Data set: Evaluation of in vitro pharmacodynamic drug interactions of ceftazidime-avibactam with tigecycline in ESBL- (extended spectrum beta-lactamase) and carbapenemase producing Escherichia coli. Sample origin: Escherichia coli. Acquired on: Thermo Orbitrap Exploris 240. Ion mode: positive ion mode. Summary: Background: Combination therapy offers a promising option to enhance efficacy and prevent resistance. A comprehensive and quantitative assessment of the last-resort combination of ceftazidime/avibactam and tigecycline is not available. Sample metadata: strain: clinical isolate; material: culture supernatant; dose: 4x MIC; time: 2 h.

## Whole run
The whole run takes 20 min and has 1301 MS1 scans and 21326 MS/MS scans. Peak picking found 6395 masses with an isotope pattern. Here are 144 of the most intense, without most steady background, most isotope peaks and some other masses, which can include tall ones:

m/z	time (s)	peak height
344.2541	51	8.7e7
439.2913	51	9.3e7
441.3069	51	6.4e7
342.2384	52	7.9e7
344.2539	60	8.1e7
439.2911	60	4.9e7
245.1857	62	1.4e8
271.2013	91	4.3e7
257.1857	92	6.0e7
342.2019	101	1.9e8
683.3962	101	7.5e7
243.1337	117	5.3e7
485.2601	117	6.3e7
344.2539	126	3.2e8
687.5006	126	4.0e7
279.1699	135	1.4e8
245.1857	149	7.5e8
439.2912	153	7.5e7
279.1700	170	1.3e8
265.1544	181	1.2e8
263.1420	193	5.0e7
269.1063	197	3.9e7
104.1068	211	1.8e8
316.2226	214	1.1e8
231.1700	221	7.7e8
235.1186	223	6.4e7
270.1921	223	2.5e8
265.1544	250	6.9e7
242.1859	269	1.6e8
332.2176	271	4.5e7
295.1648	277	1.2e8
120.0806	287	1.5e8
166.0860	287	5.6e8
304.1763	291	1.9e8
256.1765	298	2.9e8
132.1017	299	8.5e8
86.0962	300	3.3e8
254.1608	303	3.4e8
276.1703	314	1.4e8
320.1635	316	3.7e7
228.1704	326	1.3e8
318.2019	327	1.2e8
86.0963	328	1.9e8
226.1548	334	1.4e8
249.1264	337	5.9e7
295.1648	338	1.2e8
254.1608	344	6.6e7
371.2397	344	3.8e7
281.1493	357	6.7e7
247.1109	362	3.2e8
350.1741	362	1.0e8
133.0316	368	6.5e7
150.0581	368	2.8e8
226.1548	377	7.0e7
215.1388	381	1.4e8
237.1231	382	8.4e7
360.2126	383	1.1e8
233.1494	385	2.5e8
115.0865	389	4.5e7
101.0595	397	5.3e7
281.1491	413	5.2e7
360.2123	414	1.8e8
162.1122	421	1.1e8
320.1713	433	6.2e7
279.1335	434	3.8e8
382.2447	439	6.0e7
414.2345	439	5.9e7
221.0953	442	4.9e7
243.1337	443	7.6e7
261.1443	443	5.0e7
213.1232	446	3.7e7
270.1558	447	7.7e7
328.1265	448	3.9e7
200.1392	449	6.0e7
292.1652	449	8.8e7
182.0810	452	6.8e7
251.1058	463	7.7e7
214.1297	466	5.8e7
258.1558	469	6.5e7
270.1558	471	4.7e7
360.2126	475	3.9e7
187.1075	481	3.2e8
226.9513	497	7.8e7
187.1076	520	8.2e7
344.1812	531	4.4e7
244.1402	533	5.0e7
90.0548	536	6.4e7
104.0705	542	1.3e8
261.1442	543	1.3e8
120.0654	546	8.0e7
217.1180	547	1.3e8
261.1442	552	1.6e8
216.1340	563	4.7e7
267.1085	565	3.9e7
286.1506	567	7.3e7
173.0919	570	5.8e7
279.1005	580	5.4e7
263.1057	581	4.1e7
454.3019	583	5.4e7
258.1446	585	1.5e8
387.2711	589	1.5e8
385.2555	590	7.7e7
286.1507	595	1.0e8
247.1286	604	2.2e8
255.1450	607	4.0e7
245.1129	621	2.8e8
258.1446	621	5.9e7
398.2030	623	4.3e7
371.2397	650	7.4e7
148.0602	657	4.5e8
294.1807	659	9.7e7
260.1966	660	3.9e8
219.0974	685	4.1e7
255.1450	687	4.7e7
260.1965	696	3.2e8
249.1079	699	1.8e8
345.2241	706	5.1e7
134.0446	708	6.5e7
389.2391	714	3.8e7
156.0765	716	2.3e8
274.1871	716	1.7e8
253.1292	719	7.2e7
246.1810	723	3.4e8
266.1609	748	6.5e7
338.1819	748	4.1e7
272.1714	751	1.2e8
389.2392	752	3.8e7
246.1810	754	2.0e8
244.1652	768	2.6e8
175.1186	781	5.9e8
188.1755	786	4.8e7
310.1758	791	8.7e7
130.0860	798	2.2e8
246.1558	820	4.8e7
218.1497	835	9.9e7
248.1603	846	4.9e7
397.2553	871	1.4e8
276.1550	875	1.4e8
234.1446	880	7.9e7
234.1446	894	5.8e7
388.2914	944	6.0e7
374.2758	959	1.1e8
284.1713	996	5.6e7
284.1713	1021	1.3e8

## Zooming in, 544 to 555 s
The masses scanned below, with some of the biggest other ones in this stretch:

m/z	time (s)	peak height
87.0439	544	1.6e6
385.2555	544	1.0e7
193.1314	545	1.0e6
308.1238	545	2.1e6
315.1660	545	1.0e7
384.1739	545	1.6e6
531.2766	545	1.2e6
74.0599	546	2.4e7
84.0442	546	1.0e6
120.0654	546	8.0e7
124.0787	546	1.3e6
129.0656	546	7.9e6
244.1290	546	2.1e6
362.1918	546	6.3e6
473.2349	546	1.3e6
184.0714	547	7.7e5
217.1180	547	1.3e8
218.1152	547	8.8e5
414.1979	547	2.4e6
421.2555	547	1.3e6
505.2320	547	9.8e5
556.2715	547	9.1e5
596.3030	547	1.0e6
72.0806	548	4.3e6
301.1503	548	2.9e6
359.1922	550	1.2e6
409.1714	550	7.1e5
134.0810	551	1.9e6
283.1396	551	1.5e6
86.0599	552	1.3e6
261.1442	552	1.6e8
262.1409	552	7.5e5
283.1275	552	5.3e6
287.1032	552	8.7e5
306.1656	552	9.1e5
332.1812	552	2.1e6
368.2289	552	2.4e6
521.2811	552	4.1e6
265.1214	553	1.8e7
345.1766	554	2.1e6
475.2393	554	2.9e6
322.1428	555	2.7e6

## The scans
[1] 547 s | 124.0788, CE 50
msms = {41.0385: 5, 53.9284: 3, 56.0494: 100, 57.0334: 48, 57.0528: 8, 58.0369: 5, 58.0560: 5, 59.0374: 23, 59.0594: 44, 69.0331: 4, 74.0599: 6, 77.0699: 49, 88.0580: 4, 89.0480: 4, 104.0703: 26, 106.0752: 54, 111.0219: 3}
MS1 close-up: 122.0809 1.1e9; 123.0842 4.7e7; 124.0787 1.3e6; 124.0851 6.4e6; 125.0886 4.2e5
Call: Formula: undetermined. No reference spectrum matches. The spectrum may be mixed.

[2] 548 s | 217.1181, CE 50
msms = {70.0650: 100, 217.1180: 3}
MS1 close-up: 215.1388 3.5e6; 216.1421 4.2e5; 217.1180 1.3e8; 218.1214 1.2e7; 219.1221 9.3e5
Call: Likely formula C9H16N2O4 ([M+H]+, ion C9H17N2O4+). Confidence 0.93. Class: Carboxylic acids and derivatives. This scan alone may not settle the call.
Peaks:
- 217.1180 = C9H17N2O4+ (precursor)
- 70.0650 = C4H8N+
Candidates for C9H16N2O4 [M+H]+, with the chance of each:
- 42% prolylthreonine, CC(O)C(NC(=O)C1CCCN1)C(=O)O
- 4% H-thr-pro-oh, CC(O)C(N)C(=O)N1CCCC1C(=O)O
- 54% something else

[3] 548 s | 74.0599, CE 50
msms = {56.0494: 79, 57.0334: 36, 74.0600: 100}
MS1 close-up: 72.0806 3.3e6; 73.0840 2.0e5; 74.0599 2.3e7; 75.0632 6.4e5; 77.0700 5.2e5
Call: Likely formula C3H7NO ([M+H]+, ion C3H8NO+). Confidence 0.92.
Peaks:
- 74.0600 = C3H8NO+ (precursor)
- 57.0334 = C3H5O+
- 56.0494 = C3H6N+
Candidates for C3H7NO [M+H]+, with the chance of each:
- 23% Aminoacetone, CC(=O)CN
- 77% something else

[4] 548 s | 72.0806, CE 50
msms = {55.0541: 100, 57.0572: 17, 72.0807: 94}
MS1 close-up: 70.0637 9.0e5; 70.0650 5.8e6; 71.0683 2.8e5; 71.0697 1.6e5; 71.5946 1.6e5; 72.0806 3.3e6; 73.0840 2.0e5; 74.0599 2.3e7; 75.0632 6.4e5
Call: Ion formula C4H10N+; adduct and structure open. May be an in-source fragment. Confidence 1.00.
Peaks:
- 72.0807 = C4H10N+ (precursor)
- 55.0541 = C4H7+

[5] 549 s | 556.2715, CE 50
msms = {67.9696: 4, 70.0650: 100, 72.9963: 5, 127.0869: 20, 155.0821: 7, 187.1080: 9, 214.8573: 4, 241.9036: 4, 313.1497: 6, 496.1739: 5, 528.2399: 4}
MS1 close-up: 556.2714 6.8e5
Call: Tentative composition C23H38N7O9+. Confidence 0.58.
Peaks:
- 528.2399 = C21H34N7O9+
- 187.1080 = C8H15N2O3+
- 155.0821 = C7H11N2O2+
- 127.0869 = C6H11N2O+
- 70.0650 = C4H8N+

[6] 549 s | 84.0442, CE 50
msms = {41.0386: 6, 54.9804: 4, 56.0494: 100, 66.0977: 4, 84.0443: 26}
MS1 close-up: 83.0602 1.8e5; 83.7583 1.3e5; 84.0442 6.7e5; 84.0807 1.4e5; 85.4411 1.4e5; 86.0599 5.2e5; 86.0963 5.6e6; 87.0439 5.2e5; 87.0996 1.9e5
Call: Ion formula C4H6NO+; adduct and structure open. This scan alone may not settle the call. Confidence 0.98.
Peaks:
- 84.0443 = C4H6NO+ (precursor)
- 56.0494 = C3H6N+
- 41.0386 = C3H5+

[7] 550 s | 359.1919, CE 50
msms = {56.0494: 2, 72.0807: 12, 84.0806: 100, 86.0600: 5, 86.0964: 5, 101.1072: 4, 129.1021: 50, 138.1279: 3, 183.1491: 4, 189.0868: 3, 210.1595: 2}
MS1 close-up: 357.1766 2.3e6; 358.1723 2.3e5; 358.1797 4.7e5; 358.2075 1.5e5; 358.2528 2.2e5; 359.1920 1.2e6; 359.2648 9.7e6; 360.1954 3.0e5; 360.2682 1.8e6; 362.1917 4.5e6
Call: Likely formula C15H26N4O6 ([M+H]+, ion C15H27N4O6+). Confidence 0.71. The spectrum may be mixed.
Peaks:
- 183.1491 = C10H19N2O+
- 129.1021 = C6H13N2O+
- 86.0964 = C5H12N+
- 86.0600 = C4H8NO+
- 84.0806 = C5H10N+
- 72.0807 = C4H10N+

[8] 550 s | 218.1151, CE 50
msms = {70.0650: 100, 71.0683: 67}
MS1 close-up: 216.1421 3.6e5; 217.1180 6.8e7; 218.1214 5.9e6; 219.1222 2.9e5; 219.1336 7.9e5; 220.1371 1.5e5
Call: Tentative composition C11H17NNaO2+. This ion alone may not settle the call. Confidence 0.69. The spectrum may be mixed.
Peaks:
- 70.0650 = C4H8N+

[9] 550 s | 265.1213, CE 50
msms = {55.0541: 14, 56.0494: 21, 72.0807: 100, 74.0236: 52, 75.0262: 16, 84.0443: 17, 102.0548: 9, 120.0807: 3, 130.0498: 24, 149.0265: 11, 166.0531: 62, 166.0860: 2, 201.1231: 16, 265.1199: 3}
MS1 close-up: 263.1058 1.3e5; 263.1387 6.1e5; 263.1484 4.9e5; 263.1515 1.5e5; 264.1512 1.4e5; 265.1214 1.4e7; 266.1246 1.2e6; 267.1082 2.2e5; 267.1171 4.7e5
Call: [M+H]+ of C10H20N2O4S; a weak lead is CC(C)C(N)C(=O)NC(CC[S+](C)[O-])C(=O)O or something close to it. Confidence 0.65. Class: Carboxylic acids and derivatives.
Peaks:
- 265.1199 = C10H21N2O4S+ (precursor)
- 201.1231 = C9H17N2O3+
- 166.0531 = C5H12NO3S+
- 149.0265 = C5H9O3S+
- 130.0498 = C5H8NO3+
- 102.0548 = C4H8NO2+
- 84.0443 = C4H6NO+
- 74.0236 = C2H4NO2+
- 72.0807 = C4H10N+
- 56.0494 = C3H6N+
- 55.0541 = C4H7+

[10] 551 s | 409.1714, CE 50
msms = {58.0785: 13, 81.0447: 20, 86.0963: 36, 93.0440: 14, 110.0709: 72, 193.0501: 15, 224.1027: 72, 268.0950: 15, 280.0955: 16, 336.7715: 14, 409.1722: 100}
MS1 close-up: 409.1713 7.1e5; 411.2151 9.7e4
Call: Fragments with one fitting formula: 110.0709 C5H8N3+, 86.0963 C5H12N+, 81.0447 C4H5N2+. Possible markers: 110.0709 (histidine immonium), 86.0963 (leucine or isoleucine immonium). Formula: undetermined. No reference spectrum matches.

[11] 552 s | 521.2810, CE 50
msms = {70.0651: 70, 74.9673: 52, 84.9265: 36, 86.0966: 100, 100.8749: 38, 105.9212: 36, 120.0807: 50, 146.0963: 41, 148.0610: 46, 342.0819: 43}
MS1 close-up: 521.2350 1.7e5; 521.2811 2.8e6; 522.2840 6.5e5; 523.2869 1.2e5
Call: [2M+H]+ of C11H20N2O5; probably Leu-Glu, CC(C)CC(N)C(=O)NC(CCC(=O)O)C(=O)O or a near isomer. This ion alone may not settle the call. Confidence 0.75.
Peaks:
- 148.0610 = C5H10NO4+
- 146.0963 = C10H12N+
- 120.0807 = C8H10N+
- 86.0966 = C5H12N+
- 70.0651 = C4H8N+

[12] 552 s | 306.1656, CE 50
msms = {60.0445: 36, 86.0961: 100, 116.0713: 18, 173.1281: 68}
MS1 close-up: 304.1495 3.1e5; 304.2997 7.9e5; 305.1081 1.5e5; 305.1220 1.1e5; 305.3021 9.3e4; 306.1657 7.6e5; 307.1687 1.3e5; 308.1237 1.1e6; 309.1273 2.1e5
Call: Likely formula C12H23N3O6 ([M+H]+, ion C12H24N3O6+). Confidence 1.00.
Peaks:
- 173.1281 = C8H17N2O2+
- 116.0713 = C5H10NO2+
- 86.0961 = C5H12N+
- 60.0445 = C2H6NO+
Candidates for C12H23N3O6 [M+H]+, with the chance of each:
- 12% Ser-Leu-Ser, CC(C)CC(NC(=O)C(N)CO)C(=O)NC(CO)C(=O)O
- 88% something else

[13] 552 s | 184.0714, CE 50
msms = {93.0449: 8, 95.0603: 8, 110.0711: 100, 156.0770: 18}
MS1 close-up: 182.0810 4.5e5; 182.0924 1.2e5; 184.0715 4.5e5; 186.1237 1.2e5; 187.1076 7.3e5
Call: [M+H]+ of C7H9N3O3; best candidate, uncertain: 2-formamido-3-(1H-imidazol-5-yl)propanoic acid, O=CNC(Cc1cnc[nH]1)C(=O)O. Confidence 0.64.
Peaks:
- 156.0770 = C6H10N3O2+
- 110.0711 = C5H8N3+
- 95.0603 = C5H7N2+
- 93.0449 = C5H5N2+
Candidates for C7H9N3O3 [M+H]+, with the chance of each:
- 64% 2-formamido-3-(1H-imidazol-5-yl)propanoic acid, O=CNC(Cc1cnc[nH]1)C(=O)O
- 36% something else

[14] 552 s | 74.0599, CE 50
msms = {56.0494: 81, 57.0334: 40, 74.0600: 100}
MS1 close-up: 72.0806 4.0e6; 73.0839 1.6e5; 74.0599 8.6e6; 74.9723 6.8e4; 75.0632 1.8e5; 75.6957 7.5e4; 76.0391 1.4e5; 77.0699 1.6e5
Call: Likely formula C3H7NO ([M+H]+, ion C3H8NO+). Confidence 0.89.
Peaks:
- 74.0600 = C3H8NO+ (precursor)
- 57.0334 = C3H5O+
- 56.0494 = C3H6N+
Candidates for C3H7NO [M+H]+, with the chance of each:
- 22% Aminoacetone, CC(=O)CN
- 9% Propanamide, CCC(N)=O
- 3% 2-aminoprop-2-en-1-ol, C=C(N)CO
- 66% something else

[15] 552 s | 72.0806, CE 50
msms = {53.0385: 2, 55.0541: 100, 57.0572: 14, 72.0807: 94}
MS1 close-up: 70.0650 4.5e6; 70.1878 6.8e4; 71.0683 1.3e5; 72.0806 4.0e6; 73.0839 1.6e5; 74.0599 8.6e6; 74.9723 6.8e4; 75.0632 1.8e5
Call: Ion formula C4H10N+; adduct and structure open. May be an in-source fragment. Confidence 1.00.
Peaks:
- 72.0807 = C4H10N+ (precursor)
- 55.0541 = C4H7+

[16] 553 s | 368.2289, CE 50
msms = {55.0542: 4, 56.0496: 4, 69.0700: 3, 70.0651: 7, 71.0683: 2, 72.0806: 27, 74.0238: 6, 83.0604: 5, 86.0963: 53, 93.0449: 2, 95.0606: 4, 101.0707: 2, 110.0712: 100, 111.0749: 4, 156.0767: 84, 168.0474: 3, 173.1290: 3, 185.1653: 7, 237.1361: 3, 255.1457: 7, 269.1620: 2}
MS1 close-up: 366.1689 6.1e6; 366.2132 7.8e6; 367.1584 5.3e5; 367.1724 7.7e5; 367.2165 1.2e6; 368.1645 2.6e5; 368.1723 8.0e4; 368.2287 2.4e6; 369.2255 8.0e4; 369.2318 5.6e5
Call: Likely formula C17H29N5O4 ([M+H]+, ion C17H30N5O4+). Confidence 1.00.
Peaks:
- 255.1457 = C11H19N4O3+
- 185.1653 = C10H21N2O+
- 156.0767 = C6H10N3O2+
- 110.0712 = C5H8N3+
- 95.0606 = C5H7N2+
- 86.0963 = C5H12N+
- 83.0604 = C4H7N2+
- 74.0238 = C2H4NO2+
- 72.0806 = C4H10N+
- 70.0651 = C4H8N+

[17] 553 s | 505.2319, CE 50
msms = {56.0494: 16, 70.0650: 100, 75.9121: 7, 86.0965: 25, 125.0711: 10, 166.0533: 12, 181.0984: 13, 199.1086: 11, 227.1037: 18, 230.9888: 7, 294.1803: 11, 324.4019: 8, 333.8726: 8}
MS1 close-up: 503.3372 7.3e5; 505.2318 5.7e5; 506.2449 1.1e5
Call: Tentative composition C21H37N4O8S+. Confidence 0.68.
Peaks:
- 294.1803 = C15H24N3O3+
- 166.0533 = C5H12NO3S+
- 125.0711 = C6H9N2O+
- 86.0965 = C5H12N+
- 70.0650 = C4H8N+
- 56.0494 = C3H6N+

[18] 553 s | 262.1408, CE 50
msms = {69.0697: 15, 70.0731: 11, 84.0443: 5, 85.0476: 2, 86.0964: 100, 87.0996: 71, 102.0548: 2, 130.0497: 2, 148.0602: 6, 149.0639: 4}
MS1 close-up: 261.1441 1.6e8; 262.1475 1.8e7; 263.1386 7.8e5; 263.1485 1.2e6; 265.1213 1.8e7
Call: Tentative composition C13H21NNaO3+. This ion alone may not settle the call. Confidence 0.75. The spectrum may be mixed.
Peaks:
- 86.0964 = C5H12N+
- 84.0443 = C4H6NO+
- 69.0697 = C5H9+

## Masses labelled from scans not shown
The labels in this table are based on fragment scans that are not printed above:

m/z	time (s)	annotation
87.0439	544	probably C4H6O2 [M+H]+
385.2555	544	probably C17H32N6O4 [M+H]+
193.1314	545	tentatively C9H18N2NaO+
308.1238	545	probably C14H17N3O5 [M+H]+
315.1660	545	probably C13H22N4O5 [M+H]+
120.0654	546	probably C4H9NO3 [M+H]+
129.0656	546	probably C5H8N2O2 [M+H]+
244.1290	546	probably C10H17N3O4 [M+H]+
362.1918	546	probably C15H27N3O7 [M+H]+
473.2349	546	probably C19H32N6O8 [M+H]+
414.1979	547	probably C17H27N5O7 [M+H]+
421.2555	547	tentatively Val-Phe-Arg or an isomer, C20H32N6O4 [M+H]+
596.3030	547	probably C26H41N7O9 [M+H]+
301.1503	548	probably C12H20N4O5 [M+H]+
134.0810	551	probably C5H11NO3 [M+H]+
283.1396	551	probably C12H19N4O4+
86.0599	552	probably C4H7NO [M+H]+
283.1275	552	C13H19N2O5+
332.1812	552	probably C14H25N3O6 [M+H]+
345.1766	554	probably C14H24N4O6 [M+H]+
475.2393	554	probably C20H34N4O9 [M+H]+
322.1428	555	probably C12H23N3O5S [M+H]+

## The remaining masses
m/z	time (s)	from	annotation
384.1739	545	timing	probably [M+Na]+ of the molecule that gives 362.1918 (C15H27N3O7)
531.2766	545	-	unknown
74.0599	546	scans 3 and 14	probably C3H7NO [M+H]+
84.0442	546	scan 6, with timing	probably [M+H-2H2O]+ of the molecule that gives 120.0654 (C4H9NO3)
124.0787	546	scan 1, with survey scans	probably an isotope peak of 122.0809
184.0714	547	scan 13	tentatively 2-formamido-3-(1H-imidazol-5-yl)propanoic acid, C7H9N3O3 [M+H]+
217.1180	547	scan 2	probably C9H16N2O4 [M+H]+
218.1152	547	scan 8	tentatively C11H17NNaO2+ (the spectrum may be mixed)
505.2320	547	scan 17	tentatively C21H37N4O8S+
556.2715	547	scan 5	tentatively C23H38N7O9+
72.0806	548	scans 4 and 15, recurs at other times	C4H10N+ (perhaps background, or a peak's tail)
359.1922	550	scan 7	probably C15H26N4O6 [M+H]+ (the spectrum may be mixed)
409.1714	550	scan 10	unknown
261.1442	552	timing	probably [M+H]+ of the molecule that gives 521.2811 (likely Leu-Glu or an isomer)
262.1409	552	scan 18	tentatively C13H21NNaO3+ (the spectrum may be mixed)
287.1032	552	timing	probably [M+Na]+ of the molecule that gives 265.1214 (tentatively CC(C)C(N)C(=O)NC(CC[S+](C)[O-])C(=O)O or an isomer)
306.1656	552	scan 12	probably C12H23N3O6 [M+H]+
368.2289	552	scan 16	probably C17H29N5O4 [M+H]+
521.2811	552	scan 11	likely Leu-Glu or an isomer, C11H20N2O5 [2M+H]+
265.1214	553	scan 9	tentatively CC(C)C(N)C(=O)NC(CC[S+](C)[O-])C(=O)O or an isomer, C10H20N2O4S [M+H]+

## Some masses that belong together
- At 546 s, 2 masses probably come from one molecule, C4H9NO3: 120.0654 [M+H]+ and 84.0442 [M+H-2H2O]+.
- At 546 s, 2 masses probably come from one molecule, C15H27N3O7: 362.1918 [M+H]+ and 384.1739 [M+Na]+.
- At 552 s, 2 masses probably come from one molecule, likely Leu-Glu or an isomer (C11H20N2O5): 521.2811 [2M+H]+ and 261.1442 [M+H]+.
- At 553 s, 2 masses probably come from one molecule, tentatively CC(C)C(N)C(=O)NC(CC[S+](C)[O-])C(=O)O or an isomer (C10H20N2O4S): 265.1214 [M+H]+ and 287.1032 [M+Na]+.